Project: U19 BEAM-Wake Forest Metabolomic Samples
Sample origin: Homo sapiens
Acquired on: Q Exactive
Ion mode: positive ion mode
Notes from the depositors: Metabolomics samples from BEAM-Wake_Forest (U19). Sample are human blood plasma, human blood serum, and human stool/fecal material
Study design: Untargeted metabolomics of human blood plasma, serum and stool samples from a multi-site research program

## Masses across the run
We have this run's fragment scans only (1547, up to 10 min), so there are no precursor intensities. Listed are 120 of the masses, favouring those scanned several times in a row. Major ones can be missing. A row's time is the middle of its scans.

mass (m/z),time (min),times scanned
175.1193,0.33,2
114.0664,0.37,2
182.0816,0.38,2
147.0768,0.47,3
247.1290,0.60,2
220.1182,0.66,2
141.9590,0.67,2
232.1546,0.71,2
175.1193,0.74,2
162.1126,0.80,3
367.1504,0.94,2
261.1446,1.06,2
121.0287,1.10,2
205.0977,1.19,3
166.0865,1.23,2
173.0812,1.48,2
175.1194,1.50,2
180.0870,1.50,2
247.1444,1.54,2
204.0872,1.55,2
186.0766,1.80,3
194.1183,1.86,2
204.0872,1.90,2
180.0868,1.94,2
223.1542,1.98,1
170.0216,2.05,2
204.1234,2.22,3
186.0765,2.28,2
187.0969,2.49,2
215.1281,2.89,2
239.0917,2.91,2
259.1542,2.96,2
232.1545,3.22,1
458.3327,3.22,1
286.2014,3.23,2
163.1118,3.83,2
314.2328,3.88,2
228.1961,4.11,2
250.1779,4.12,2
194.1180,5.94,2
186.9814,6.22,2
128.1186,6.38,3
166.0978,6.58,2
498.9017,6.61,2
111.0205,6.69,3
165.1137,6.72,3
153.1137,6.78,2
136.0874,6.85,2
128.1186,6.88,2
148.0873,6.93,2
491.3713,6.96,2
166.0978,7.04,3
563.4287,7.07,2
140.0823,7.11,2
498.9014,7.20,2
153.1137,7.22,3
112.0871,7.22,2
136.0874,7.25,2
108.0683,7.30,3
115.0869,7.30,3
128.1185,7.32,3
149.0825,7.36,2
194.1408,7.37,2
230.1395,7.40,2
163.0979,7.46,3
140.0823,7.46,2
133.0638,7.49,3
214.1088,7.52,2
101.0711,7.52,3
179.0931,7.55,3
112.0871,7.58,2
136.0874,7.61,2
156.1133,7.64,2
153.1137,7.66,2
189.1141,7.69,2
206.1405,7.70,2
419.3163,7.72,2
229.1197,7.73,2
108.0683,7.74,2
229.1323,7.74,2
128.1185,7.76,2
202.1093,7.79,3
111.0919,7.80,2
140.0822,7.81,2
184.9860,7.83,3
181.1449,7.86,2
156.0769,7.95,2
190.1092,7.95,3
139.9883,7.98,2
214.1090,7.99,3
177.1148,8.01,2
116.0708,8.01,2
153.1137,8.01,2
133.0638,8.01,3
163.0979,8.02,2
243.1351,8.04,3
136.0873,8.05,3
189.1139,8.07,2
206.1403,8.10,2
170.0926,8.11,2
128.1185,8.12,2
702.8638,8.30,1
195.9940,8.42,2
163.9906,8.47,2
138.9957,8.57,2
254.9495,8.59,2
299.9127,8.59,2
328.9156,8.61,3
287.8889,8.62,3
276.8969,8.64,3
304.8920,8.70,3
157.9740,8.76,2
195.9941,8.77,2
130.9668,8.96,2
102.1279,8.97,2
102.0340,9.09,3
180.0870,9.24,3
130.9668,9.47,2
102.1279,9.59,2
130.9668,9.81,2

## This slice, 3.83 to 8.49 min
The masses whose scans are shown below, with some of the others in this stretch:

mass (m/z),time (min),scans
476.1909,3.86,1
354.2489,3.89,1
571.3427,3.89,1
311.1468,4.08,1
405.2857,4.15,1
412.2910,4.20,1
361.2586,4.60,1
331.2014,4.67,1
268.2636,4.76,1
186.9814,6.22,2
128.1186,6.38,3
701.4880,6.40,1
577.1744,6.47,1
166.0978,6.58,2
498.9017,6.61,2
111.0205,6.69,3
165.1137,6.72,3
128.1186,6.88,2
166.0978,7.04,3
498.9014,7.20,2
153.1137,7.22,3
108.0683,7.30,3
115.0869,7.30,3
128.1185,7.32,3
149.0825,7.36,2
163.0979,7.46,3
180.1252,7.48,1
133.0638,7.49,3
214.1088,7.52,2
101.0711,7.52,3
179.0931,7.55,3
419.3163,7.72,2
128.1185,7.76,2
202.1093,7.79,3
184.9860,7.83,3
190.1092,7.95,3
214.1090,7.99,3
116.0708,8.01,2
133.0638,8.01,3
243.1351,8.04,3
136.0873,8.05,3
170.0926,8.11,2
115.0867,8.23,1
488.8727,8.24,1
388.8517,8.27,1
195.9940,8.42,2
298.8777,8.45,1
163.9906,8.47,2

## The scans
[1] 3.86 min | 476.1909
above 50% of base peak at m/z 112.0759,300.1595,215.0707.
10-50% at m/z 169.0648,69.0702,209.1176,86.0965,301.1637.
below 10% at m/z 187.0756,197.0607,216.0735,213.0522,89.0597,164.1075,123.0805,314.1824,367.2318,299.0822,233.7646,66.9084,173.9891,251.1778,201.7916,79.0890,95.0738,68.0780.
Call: Ion C24H30NO9+, likely [M+H]+ of C24H29NO9; structure open.
Peaks:
300.1595 = C18H22NO3+
215.0707 = C13H11O3+
209.1176 = C12H17O3+
197.0607 = C13H9O2+
187.0756 = C12H11O2+
169.0648 = C12H9O+
164.1075 = C10H14NO+
123.0805 = C8H11O+
112.0759 = C6H10NO+
89.0597 = C4H9O2+
86.0965 = C5H12N+
69.0702 = C5H9+

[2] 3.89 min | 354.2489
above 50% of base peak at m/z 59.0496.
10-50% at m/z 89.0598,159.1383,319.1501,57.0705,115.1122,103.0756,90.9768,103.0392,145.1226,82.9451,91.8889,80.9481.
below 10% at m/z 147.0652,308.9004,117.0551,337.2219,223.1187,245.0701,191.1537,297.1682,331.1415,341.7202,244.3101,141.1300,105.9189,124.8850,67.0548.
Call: Ion C16H36NO7+, likely [M+NH4]+ of C16H32O7; structure open.
Peaks:
337.2219 = C16H33O7+
223.1187 = C9H19O6+
159.1383 = C9H19O2+
147.0652 = C6H11O4+
145.1226 = C8H17O2+
117.0551 = C5H9O3+
115.1122 = C7H15O+
103.0756 = C5H11O2+
103.0392 = C4H7O3+
89.0598 = C4H9O2+
67.0548 = C5H7+
59.0496 = C3H7O+
57.0705 = C4H9+

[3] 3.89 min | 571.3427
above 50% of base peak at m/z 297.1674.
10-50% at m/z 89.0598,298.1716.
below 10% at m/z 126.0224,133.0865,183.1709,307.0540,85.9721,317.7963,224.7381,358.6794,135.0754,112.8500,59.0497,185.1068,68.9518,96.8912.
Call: Low-mass fragments fit 133.0865 C6H13O3+, 89.0598 C4H9O2+, 59.0497 C3H7O+. No confident formula. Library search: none.

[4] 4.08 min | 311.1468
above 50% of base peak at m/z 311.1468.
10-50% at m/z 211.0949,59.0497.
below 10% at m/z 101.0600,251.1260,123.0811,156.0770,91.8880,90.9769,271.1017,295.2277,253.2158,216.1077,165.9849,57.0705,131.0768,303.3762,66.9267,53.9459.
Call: Ion formula probably C14H24NaO6+.
Peaks:
311.1468 = precursor
251.1260 = C12H20NaO4+
211.0949 = C9H16NaO4+
123.0811 = C8H11O+
101.0600 = C5H9O2+
59.0497 = C3H7O+
57.0705 = C4H9+

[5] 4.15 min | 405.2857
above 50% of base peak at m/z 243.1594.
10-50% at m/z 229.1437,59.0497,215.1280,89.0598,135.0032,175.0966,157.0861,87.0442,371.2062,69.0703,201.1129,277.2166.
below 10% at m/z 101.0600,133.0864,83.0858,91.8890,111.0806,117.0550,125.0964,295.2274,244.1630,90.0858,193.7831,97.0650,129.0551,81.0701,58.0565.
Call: Ion C21H41O7+, likely [M+H]+ of C21H40O7; structure open. A better scan would help confirm this.
Peaks:
295.2274 = C18H31O3+
277.2166 = C18H29O2+
243.1594 = C13H23O4+
229.1437 = C12H21O4+
215.1280 = C11H19O4+
201.1129 = C10H17O4+
175.0966 = C8H15O4+
157.0861 = C8H13O3+
133.0864 = C6H13O3+
129.0551 = C6H9O3+
125.0964 = C8H13O+
117.0550 = C5H9O3+
111.0806 = C7H11O+
101.0600 = C5H9O2+
97.0650 = C6H9O+
89.0598 = C4H9O2+
87.0442 = C4H7O2+
83.0858 = C6H11+
81.0701 = C6H9+
69.0703 = C5H9+
59.0497 = C3H7O+

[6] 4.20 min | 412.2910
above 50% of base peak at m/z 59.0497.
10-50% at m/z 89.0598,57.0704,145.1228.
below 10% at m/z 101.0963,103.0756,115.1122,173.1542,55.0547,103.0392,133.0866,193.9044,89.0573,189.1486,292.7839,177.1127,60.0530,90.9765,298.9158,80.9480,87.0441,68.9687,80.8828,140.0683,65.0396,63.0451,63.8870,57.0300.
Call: Ion formula probably C19H42NO8+.
Peaks:
189.1486 = C10H21O3+
177.1127 = C8H17O4+
173.1542 = C10H21O2+
145.1228 = C8H17O2+
133.0866 = C6H13O3+
115.1122 = C7H15O+
103.0756 = C5H11O2+
103.0392 = C4H7O3+
101.0963 = C6H13O+
89.0598 = C4H9O2+
59.0497 = C3H7O+
57.0704 = C4H9+
55.0547 = C4H7+

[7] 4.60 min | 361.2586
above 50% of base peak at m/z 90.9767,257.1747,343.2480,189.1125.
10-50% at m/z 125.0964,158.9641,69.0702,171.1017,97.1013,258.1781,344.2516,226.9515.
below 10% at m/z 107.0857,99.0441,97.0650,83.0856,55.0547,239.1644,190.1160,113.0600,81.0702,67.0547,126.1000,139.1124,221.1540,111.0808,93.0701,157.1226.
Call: Ion C19H37O6+, likely [M+H]+ of C19H36O6; structure open.
Candidates for C19H36O6 [M+H]+, with the chance of each:
0.08 CC(C)(CO)COC(=O)CCCCCCCC(=O)OCC(C)(C)CO (in silico)
0.07 bis(5-hydroxypentyl) nonanedioate, O=C(CCCCCCCC(=O)OCCCCCO)OCCCCCO
0.85 other
Peaks:
343.2480 = C19H35O5+
257.1747 = C14H25O4+
189.1125 = C9H17O4+
171.1017 = C9H15O3+
139.1124 = C9H15O+
125.0964 = C8H13O+
113.0600 = C6H9O2+
111.0808 = C7H11O+
107.0857 = C8H11+
99.0441 = C5H7O2+
97.1013 = C7H13+
97.0650 = C6H9O+
93.0701 = C7H9+
83.0856 = C6H11+
81.0702 = C6H9+
69.0702 = C5H9+
67.0547 = C5H7+
55.0547 = C4H7+

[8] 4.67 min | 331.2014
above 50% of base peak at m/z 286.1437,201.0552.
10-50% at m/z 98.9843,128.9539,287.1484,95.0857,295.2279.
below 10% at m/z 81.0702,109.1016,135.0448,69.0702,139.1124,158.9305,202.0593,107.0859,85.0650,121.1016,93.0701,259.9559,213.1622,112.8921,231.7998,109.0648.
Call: Ion C19H27N2O3+, likely [M+H]+ of C19H26N2O3; structure open.
Peaks:
286.1437 = C17H20NO3+
201.0552 = C12H9O3+
139.1124 = C9H15O+
135.0448 = C8H7O2+
121.1016 = C9H13+
109.1016 = C8H13+
107.0859 = C8H11+
95.0857 = C7H11+
93.0701 = C7H9+
85.0650 = C5H9O+
81.0702 = C6H9+
69.0702 = C5H9+

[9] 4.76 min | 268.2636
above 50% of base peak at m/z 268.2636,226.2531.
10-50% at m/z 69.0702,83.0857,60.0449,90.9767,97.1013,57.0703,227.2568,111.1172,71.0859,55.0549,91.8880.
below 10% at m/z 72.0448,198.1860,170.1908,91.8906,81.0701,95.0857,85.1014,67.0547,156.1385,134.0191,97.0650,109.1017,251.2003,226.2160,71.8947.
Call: Ion formula probably C17H34NO+.
Peaks:
268.2636 = precursor
226.2531 = C15H32N+
226.2160 = C14H28NO+
198.1860 = C12H24NO+
170.1908 = C11H24N+
156.1385 = C9H18NO+
111.1172 = C8H15+
109.1017 = C8H13+
97.1013 = C7H13+
97.0650 = C6H9O+
95.0857 = C7H11+
85.1014 = C6H13+
83.0857 = C6H11+
81.0701 = C6H9+
72.0448 = C3H6NO+
71.0859 = C5H11+
69.0702 = C5H9+
67.0547 = C5H7+
60.0449 = C2H6NO+
57.0703 = C4H9+
55.0549 = C4H7+

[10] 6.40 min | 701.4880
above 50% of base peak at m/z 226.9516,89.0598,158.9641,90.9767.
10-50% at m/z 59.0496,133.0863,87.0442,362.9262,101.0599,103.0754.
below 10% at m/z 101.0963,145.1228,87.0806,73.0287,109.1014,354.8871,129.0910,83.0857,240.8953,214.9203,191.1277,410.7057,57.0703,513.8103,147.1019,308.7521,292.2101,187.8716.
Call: Low-mass fragments fit 147.1019 C7H15O3+, 145.1228 C8H17O2+, 133.0863 C6H13O3+, 129.0910 C7H13O2+, 109.1014 C8H13+, 103.0754 C5H11O2+, 101.0963 C6H13O+, 101.0599 C5H9O2+, 89.0598 C4H9O2+, 87.0806 C5H11O+, 87.0442 C4H7O2+, 83.0857 C6H11+, 73.0287 C3H5O2+, 59.0496 C3H7O+, 57.0703 C4H9+. Commonly read as 133.0863 (polyethylene glycol unit), 89.0598 (polyethylene glycol unit), though other structures fit. No confident formula. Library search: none.

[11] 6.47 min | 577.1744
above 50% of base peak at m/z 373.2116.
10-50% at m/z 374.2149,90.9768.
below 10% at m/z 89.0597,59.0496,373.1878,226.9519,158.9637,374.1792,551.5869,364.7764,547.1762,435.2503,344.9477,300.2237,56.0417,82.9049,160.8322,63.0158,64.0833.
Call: Low-mass fragments fit 89.0597 C4H9O2+, 59.0496 C3H7O+. No confident formula. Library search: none.

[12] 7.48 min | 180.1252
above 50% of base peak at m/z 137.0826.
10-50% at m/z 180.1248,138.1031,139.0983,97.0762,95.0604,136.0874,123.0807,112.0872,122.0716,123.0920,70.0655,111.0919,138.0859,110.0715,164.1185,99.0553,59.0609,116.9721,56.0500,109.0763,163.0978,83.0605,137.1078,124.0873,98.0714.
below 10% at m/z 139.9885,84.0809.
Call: Ion formula probably C8H14N5+.
Peaks:
180.1248 = precursor
163.0978 = C8H11N4+
139.0983 = C6H11N4+
138.1031 = C7H12N3+
137.0826 = C6H9N4+
136.0874 = C7H10N3+
124.0873 = C6H10N3+
123.0920 = C7H11N2+
122.0716 = C6H8N3+
112.0872 = C5H10N3+
111.0919 = C6H11N2+
110.0715 = C5H8N3+
109.0763 = C6H9N2+
98.0714 = C4H8N3+
97.0762 = C5H9N2+
95.0604 = C5H7N2+
84.0809 = C5H10N+
83.0605 = C4H7N2+
70.0655 = C4H8N+
59.0609 = C2H7N2+
56.0500 = C3H6N+

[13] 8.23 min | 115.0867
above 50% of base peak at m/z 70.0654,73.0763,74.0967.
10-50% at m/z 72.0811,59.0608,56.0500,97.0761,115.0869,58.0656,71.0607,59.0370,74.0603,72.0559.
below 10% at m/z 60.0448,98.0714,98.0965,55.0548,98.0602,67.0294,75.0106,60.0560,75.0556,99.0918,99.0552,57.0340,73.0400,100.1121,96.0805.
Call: Ion C5H11N2O+, likely [M+H]+ of C5H10N2O; structure open.
Peaks:
115.0869 = precursor
98.0602 = C5H8NO+
97.0761 = C5H9N2+
74.0603 = C3H8NO+
73.0763 = C3H9N2+
72.0811 = C4H10N+
71.0607 = C3H7N2+
70.0654 = C4H8N+
67.0294 = C3H3N2+
60.0448 = C2H6NO+
59.0608 = C2H7N2+
58.0656 = C3H8N+
56.0500 = C3H6N+
55.0548 = C4H7+

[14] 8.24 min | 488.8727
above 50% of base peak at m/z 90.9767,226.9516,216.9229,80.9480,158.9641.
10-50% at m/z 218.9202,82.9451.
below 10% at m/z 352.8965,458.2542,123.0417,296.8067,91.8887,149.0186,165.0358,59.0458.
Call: Reads as inorganic or metal-containing ion.

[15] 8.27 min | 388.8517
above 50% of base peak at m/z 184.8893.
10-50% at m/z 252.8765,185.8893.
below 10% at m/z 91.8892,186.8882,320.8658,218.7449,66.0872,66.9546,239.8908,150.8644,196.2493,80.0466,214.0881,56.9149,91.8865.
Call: Reads as inorganic or metal-containing ion.

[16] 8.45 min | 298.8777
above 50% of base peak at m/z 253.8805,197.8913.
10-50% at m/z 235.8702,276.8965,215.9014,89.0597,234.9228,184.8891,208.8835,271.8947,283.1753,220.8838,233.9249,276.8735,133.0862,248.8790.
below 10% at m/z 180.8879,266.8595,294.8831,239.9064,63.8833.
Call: Reads as inorganic or metal-containing ion.

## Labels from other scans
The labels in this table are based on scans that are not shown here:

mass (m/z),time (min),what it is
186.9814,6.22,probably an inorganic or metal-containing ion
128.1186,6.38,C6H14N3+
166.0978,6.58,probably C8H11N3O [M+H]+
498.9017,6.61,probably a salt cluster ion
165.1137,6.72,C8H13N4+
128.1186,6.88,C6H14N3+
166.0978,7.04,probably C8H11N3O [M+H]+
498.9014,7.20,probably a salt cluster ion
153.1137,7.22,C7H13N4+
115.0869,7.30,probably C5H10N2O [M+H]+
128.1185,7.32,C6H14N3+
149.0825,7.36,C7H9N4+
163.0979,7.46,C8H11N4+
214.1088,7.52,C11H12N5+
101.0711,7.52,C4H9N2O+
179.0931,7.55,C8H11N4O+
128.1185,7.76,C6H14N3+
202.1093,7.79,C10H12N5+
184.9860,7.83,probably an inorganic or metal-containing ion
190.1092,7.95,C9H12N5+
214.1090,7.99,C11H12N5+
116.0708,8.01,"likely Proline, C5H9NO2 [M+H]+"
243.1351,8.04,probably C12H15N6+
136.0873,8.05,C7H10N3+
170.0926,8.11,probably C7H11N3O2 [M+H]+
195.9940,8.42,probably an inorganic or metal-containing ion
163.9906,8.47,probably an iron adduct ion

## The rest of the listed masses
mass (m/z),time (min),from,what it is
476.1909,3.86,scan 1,probably C24H29NO9 [M+H]+
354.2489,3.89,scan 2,probably C16H32O7 [M+NH4]+
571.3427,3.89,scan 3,unlabelled
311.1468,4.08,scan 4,tentatively C14H24NaO6+
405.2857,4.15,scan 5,probably C21H40O7 [M+H]+
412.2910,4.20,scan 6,tentatively C19H42NO8+
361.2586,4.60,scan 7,probably C19H36O6 [M+H]+
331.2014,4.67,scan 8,probably C19H26N2O3 [M+H]+
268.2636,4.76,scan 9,tentatively C17H34NO+
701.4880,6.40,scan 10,unlabelled
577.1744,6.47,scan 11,unlabelled
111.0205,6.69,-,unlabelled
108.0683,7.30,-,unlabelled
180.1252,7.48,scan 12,tentatively C8H14N5+
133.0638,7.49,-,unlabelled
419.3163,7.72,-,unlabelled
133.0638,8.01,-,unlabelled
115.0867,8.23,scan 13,probably C5H10N2O [M+H]+
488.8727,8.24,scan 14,probably an inorganic or metal-containing ion
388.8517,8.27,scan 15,probably an inorganic or metal-containing ion
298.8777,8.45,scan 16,probably an inorganic or metal-containing ion